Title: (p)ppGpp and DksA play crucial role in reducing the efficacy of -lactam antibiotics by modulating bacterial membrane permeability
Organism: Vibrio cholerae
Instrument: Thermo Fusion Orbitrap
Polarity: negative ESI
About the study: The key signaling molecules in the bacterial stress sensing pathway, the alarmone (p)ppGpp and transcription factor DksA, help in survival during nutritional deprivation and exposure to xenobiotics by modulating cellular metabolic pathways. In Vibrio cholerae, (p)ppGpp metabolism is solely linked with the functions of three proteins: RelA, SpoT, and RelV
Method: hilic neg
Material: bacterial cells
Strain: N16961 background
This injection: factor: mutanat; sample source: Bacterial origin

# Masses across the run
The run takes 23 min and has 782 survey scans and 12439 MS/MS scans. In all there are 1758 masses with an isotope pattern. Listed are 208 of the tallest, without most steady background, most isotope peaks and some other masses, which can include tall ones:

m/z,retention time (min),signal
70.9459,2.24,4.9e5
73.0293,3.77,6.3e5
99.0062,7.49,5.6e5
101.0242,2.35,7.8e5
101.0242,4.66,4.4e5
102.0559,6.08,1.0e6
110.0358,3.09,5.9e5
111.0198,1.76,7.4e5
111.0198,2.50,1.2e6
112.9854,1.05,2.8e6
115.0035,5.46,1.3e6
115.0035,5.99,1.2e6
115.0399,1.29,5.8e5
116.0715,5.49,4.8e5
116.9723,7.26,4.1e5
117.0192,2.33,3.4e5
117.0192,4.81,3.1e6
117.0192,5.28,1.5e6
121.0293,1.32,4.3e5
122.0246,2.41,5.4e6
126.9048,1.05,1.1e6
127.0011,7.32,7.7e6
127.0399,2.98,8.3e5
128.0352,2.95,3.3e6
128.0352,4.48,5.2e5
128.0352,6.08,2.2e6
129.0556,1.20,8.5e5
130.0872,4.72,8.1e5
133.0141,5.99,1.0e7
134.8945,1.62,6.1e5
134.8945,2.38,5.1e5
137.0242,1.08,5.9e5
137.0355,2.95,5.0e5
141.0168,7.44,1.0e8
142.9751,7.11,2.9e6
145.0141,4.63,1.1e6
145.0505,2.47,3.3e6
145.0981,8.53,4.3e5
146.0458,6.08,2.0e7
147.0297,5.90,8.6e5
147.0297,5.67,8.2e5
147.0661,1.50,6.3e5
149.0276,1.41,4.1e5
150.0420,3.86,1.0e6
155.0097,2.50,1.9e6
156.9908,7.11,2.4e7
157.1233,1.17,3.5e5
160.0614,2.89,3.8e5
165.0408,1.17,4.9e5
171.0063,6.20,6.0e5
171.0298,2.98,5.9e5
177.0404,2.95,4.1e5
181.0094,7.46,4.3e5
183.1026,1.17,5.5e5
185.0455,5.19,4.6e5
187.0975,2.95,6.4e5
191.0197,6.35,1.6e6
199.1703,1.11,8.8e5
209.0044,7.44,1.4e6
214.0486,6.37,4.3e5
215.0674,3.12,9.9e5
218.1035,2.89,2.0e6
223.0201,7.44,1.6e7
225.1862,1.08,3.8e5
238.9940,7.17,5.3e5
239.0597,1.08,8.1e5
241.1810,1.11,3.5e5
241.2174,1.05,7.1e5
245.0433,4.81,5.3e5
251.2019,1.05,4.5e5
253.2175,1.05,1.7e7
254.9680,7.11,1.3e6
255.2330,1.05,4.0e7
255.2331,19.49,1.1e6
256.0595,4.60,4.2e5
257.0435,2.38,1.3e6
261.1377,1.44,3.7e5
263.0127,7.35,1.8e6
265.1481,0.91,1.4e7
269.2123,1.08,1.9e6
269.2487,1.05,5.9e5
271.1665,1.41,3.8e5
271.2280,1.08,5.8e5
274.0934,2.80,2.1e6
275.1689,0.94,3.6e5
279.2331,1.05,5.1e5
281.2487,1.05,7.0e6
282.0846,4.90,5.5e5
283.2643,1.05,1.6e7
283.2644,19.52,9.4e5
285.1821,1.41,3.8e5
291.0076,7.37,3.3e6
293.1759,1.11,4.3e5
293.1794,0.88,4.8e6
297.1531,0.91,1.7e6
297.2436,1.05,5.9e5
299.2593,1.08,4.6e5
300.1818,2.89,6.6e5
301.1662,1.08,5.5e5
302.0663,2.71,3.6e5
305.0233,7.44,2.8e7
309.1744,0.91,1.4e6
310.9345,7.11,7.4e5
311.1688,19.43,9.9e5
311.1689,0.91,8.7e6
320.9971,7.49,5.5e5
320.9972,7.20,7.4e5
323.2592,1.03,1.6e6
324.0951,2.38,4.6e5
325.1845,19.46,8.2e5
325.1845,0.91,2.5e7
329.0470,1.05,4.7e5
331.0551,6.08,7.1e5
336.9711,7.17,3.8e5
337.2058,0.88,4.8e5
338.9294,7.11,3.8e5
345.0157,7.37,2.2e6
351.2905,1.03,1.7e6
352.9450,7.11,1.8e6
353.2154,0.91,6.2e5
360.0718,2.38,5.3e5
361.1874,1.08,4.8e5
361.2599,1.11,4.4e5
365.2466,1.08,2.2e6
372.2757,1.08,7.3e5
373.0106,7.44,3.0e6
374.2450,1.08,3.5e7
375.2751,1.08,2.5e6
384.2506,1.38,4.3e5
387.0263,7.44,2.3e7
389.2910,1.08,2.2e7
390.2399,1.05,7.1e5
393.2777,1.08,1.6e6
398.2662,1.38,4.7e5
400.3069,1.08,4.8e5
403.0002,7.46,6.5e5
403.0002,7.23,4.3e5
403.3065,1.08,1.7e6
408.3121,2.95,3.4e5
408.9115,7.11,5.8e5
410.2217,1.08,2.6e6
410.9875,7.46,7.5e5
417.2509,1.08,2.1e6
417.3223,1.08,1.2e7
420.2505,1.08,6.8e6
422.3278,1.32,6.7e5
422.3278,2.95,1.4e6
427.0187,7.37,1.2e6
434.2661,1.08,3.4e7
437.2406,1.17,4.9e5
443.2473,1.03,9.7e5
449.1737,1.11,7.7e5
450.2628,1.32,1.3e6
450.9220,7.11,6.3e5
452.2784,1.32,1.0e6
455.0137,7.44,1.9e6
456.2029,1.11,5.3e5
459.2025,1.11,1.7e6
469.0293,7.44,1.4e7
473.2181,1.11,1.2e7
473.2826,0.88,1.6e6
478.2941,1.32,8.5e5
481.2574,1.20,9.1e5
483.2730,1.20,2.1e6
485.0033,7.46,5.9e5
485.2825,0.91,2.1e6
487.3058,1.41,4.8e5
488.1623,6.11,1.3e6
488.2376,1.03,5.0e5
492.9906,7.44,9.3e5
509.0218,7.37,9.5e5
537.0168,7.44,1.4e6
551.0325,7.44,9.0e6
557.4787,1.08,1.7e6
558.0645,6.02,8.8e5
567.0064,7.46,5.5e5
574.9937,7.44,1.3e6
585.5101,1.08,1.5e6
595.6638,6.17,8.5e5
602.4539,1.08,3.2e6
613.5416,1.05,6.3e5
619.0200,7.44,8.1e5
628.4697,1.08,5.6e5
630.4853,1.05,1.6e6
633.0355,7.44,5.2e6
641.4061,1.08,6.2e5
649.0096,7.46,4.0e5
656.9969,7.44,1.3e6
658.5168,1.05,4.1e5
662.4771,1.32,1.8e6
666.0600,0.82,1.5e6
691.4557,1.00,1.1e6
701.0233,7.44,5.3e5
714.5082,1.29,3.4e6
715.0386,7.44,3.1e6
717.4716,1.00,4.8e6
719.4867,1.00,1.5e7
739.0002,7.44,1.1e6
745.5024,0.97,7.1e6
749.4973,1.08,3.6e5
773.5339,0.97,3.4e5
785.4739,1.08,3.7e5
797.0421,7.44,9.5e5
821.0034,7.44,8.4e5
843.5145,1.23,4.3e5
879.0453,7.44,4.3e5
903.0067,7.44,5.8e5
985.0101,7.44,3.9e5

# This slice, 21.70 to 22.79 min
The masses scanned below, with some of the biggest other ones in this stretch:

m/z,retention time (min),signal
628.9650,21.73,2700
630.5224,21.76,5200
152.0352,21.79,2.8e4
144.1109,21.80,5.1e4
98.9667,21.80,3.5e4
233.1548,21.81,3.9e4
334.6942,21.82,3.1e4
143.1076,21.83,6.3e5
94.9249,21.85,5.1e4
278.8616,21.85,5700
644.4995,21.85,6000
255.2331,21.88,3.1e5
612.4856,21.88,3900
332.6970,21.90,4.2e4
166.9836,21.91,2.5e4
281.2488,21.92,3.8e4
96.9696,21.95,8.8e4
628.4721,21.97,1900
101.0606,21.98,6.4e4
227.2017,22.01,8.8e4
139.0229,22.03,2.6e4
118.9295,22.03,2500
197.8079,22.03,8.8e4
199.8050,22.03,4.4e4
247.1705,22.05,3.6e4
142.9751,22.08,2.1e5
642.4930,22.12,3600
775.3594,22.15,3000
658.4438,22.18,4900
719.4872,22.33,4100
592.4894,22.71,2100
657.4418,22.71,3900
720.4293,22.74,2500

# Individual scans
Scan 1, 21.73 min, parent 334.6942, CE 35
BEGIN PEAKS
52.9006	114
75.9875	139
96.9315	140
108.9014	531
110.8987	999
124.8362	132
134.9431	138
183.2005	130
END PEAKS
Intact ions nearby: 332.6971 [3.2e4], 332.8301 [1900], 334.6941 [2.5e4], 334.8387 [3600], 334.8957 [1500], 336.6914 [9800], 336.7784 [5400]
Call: Likely inorganic or metal-containing ion.

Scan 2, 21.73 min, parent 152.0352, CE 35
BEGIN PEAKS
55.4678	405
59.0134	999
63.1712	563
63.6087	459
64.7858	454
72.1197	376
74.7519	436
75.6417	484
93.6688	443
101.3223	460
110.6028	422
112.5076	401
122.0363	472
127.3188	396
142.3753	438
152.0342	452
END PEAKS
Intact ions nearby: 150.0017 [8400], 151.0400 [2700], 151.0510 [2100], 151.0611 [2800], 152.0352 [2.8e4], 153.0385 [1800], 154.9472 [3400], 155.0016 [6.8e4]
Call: C7H6NO3-; most likely C7H7NO3 as [M-H]-. No structure assigned. Some main peaks are unassigned, so the spectrum may be mixed.

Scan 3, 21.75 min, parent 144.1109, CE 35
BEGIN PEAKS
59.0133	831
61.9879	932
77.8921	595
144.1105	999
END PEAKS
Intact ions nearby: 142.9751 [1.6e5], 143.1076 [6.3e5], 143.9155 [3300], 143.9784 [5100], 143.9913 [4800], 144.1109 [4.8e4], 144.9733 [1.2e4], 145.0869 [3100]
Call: Tentative composition C8H15O2-. What was isolated is the M+1 isotope of that ion.

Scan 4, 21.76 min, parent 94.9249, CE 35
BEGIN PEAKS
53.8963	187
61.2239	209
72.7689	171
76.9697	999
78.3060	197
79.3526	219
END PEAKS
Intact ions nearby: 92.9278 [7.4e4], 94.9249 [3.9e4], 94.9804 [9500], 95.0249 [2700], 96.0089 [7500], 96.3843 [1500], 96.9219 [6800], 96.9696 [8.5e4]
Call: Likely inorganic or metal-containing ion. A better scan would help confirm this.

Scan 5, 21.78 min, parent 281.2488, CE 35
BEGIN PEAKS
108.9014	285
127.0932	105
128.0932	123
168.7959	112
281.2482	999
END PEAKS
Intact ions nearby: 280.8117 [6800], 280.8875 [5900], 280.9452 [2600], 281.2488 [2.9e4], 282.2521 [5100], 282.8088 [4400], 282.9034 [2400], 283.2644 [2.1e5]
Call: Tentative composition C18H33O2-.

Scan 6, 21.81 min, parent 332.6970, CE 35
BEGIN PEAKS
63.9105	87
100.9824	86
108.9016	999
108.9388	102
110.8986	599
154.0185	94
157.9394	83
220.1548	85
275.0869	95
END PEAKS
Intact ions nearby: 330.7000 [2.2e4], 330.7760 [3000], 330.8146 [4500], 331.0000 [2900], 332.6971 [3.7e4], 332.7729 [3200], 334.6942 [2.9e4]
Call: Likely inorganic or metal-containing ion.

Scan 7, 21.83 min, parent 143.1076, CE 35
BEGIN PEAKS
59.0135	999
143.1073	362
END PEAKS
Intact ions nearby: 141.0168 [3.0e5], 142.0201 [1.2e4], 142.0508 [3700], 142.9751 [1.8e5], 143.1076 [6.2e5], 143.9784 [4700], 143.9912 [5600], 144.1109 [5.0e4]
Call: C8H15O2-; most likely C8H16O2 as [M-H]-. No structure assigned. A better scan would help confirm this.
Peak formulas, by exact mass:
- 59.0135: C2H3O2- loss of C6H12
- 143.1073: precursor
Structure candidates for C8H16O2 [M-H]-, most likely first:
- Hexyl acetate, CCCCCCOC(C)=O (0.22)
- other (0.78)

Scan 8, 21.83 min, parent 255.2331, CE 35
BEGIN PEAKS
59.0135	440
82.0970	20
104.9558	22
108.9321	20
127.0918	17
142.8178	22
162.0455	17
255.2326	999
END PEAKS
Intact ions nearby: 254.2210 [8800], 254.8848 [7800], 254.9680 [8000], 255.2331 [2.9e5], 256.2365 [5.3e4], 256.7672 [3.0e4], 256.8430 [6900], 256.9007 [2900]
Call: Tentative composition C16H31O2-.
Peak formulas, by exact mass:
- 59.0135: C2H3O2-
- 255.2326: precursor
Structure candidates for C16H32O2 [M-H]-, most likely first:
- tetradecan-2-yl acetate, CCCCCCCCCCCCC(C)OC(C)=O (0.10)
- Tetradecyl acetate, CCCCCCCCCCCCCCOC(C)=O (0.07)
- tetradecan-6-yl acetate, CCCCCCCCC(CCCCC)OC(C)=O (0.06)
- tetradecan-7-yl acetate, CCCCCCCC(CCCCCC)OC(C)=O (0.06)
- other (0.71)

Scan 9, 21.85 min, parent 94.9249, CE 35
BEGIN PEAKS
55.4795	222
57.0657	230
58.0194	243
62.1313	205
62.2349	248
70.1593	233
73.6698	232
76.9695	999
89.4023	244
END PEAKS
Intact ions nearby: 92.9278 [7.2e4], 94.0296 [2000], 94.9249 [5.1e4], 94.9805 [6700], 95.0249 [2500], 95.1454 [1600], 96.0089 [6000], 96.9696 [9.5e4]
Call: Likely inorganic or metal-containing ion. A better scan would help confirm this.

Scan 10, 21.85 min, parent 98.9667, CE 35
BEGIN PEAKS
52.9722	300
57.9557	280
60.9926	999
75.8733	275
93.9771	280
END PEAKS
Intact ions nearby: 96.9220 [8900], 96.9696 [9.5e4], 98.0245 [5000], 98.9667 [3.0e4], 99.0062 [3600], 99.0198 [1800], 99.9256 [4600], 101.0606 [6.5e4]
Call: Likely inorganic or metal-containing ion.

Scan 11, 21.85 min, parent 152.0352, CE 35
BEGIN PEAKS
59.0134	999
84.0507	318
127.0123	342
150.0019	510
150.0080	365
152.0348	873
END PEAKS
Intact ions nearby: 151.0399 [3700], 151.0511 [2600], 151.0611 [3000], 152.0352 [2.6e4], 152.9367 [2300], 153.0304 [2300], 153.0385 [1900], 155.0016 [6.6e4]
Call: The ion is C7H6NO3-.

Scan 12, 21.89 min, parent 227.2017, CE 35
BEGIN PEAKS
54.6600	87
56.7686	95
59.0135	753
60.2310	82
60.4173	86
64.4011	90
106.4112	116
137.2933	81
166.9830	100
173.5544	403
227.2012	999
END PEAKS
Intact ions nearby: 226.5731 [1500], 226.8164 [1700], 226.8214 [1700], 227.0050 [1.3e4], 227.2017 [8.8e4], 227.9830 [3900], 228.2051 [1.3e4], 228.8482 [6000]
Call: C14H27O2-; most likely C14H28O2 as [M-H]-. No structure assigned.

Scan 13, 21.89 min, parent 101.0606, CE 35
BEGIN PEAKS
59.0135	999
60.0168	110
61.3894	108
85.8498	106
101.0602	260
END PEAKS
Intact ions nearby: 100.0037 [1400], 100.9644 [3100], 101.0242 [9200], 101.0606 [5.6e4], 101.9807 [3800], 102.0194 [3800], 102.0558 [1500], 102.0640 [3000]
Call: Tentative composition C5H9O2-.
Peak formulas, by exact mass:
- 59.0135: C2H3O2- loss of C3H6
- 101.0602: precursor
Structure candidates for C5H10O2 [M-H]-, most likely first:
- Propyl acetate, CCCOC(C)=O (0.08)
- Isopropyl acetate, CC(=O)OC(C)C (0.08)
- Methyl butyrate, CCCC(=O)OC (0.04)
- Tetrahydrofurfuryl alcohol, OCC1CCCO1 (0.03)
- other (0.77)

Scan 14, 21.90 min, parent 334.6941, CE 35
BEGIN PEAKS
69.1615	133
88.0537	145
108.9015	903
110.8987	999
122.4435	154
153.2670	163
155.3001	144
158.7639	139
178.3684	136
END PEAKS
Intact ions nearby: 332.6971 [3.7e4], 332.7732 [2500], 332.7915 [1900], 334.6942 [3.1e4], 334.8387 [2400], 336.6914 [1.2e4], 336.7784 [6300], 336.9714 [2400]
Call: Likely inorganic or metal-containing ion. A better scan would help confirm this.

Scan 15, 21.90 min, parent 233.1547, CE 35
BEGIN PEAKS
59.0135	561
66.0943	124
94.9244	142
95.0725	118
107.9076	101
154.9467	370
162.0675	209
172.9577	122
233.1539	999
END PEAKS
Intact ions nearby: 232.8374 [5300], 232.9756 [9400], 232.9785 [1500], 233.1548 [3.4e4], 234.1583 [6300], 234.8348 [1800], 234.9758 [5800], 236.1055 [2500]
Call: The ion is C15H21O2-. A better scan would help confirm this.

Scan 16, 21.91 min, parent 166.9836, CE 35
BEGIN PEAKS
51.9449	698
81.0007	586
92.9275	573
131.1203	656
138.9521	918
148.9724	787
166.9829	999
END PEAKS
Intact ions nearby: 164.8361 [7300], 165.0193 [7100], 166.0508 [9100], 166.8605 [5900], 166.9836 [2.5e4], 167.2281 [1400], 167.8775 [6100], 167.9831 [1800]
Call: Likely inorganic or metal-containing ion.

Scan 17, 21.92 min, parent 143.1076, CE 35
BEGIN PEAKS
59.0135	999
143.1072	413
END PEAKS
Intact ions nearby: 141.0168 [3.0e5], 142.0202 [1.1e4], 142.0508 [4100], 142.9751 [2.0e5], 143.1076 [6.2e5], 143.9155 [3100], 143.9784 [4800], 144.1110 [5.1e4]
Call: C8H15O2-; most likely C8H16O2 as [M-H]-. No structure assigned.
Peak formulas, by exact mass:
- 59.0135: C2H3O2- loss of C6H12
- 143.1072: precursor
Structure candidates for C8H16O2 [M-H]-, most likely first:
- Hexyl acetate, CCCCCCOC(C)=O (0.15)
- octanoate, CCCCCCCC(=O)O (0.08)
- oct-4-ene-1,2-diol, CCCC=CCC(O)CO (0.03)
- other (0.74)

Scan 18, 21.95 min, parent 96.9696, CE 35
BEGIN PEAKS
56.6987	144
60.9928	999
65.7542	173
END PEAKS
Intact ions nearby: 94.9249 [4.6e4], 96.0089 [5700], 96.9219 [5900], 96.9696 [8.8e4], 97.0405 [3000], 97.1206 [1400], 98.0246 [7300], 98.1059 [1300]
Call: Tentative composition CH2ClO3-. A better scan would help confirm this.
Peak formulas, by exact mass:
- 60.9928: CHO3- loss of HCl
Structure candidates, most likely first:
- Carbonic acid, O=C(O)O as [M+Cl]- (0.20)
- chloromethanetriol, OC(O)(O)Cl as [M-H]- (0.06)
- other (0.74)

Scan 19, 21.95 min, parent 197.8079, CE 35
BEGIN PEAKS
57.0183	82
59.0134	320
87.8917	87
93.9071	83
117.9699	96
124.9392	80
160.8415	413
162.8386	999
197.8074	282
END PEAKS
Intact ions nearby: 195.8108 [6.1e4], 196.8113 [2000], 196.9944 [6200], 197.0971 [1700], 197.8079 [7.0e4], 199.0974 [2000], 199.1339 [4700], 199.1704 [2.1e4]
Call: Likely inorganic or metal-containing ion.

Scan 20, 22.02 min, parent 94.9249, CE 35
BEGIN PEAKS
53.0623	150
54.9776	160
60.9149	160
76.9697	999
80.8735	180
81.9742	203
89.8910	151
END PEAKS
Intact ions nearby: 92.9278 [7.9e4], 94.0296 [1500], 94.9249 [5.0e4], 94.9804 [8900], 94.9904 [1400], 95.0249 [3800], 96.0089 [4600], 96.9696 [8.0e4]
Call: Likely inorganic or metal-containing ion.

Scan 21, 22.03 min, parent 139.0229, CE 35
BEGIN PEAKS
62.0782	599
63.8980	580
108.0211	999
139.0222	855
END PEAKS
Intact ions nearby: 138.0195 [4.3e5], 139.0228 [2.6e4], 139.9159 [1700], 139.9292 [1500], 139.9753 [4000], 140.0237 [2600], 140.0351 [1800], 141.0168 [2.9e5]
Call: The ion is C6H4NO3-. What was isolated is the M+1 isotope of that ion.

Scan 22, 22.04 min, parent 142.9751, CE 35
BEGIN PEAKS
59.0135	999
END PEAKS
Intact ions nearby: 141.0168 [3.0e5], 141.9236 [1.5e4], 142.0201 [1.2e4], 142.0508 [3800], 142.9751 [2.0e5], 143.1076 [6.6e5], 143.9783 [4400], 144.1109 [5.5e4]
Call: Tentative composition C2H4ClO5-. Another ion of the same compound would help confirm this. The spectrum may be mixed.

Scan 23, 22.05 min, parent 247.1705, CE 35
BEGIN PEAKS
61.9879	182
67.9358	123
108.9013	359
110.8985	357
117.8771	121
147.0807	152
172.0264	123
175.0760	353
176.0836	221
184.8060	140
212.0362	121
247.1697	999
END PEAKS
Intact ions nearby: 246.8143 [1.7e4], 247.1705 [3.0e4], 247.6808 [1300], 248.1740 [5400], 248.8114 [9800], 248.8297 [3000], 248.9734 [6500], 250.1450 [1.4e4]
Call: Tentative composition C16H23O2-.

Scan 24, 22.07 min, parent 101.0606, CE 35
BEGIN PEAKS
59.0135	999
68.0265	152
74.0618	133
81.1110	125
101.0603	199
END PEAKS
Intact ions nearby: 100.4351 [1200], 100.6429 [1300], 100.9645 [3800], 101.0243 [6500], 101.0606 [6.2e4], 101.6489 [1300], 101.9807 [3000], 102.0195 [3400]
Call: C5H9O2-; most likely C5H10O2 as [M-H]-. No structure assigned. A better scan would help confirm this.
Peak formulas, by exact mass:
- 59.0135: C2H3O2- loss of C3H6
- 101.0603: precursor

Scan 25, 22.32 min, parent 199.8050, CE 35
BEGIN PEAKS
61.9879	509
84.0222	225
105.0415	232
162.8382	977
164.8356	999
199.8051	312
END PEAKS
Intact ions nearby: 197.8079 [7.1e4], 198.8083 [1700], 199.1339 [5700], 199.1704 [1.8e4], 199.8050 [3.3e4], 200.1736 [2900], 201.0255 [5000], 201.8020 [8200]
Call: Likely inorganic or metal-containing ion. A better scan would help confirm this.

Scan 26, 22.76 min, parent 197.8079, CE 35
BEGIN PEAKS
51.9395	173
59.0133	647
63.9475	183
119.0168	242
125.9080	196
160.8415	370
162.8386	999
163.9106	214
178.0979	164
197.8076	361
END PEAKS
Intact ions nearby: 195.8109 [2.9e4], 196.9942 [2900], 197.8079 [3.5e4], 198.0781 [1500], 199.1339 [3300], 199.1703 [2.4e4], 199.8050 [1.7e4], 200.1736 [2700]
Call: Likely inorganic or metal-containing ion. A better scan would help confirm this.

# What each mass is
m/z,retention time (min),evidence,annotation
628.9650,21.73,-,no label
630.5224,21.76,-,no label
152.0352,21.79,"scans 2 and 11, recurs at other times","probably C7H7NO3 [M-H]- (the spectrum may be mixed) (perhaps background, or a peak's tail)"
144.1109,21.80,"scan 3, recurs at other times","perhaps an isotope peak of C8H15O2- (perhaps background, or a peak's tail)"
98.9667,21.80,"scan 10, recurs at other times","probably an inorganic or metal-containing ion (perhaps background, or a peak's tail)"
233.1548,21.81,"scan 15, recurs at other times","probably C15H21O2- (perhaps background, or a peak's tail)"
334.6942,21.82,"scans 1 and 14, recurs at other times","probably an inorganic or metal-containing ion (perhaps background, or a peak's tail)"
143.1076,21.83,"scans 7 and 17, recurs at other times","probably C8H16O2 [M-H]- (perhaps background, or a peak's tail)"
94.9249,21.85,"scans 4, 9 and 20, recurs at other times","probably an inorganic or metal-containing ion (perhaps background, or a peak's tail)"
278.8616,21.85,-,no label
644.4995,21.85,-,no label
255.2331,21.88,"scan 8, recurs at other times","tentatively C16H31O2- (perhaps background, or a peak's tail)"
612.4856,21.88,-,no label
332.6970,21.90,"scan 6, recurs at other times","probably an inorganic or metal-containing ion (perhaps background, or a peak's tail)"
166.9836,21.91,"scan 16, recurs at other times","probably an inorganic or metal-containing ion (perhaps background, or a peak's tail)"
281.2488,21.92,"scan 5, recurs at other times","tentatively C18H33O2- (perhaps background, or a peak's tail)"
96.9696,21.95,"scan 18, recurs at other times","tentatively CH2ClO3- (perhaps background, or a peak's tail)"
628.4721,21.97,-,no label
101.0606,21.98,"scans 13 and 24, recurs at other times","probably C5H10O2 [M-H]- (perhaps background, or a peak's tail)"
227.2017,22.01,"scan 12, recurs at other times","probably C14H28O2 [M-H]- (perhaps background, or a peak's tail)"
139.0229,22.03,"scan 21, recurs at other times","perhaps an isotope peak of C6H4NO3- (perhaps background, or a peak's tail)"
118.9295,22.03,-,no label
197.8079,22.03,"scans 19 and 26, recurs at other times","probably an inorganic or metal-containing ion (perhaps background, or a peak's tail)"
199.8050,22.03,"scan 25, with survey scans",probably an isotope peak of 197.8079
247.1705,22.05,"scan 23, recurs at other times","tentatively C16H23O2- (perhaps background, or a peak's tail)"
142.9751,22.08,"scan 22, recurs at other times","tentatively C2H4ClO5- (the spectrum may be mixed) (perhaps background, or a peak's tail)"
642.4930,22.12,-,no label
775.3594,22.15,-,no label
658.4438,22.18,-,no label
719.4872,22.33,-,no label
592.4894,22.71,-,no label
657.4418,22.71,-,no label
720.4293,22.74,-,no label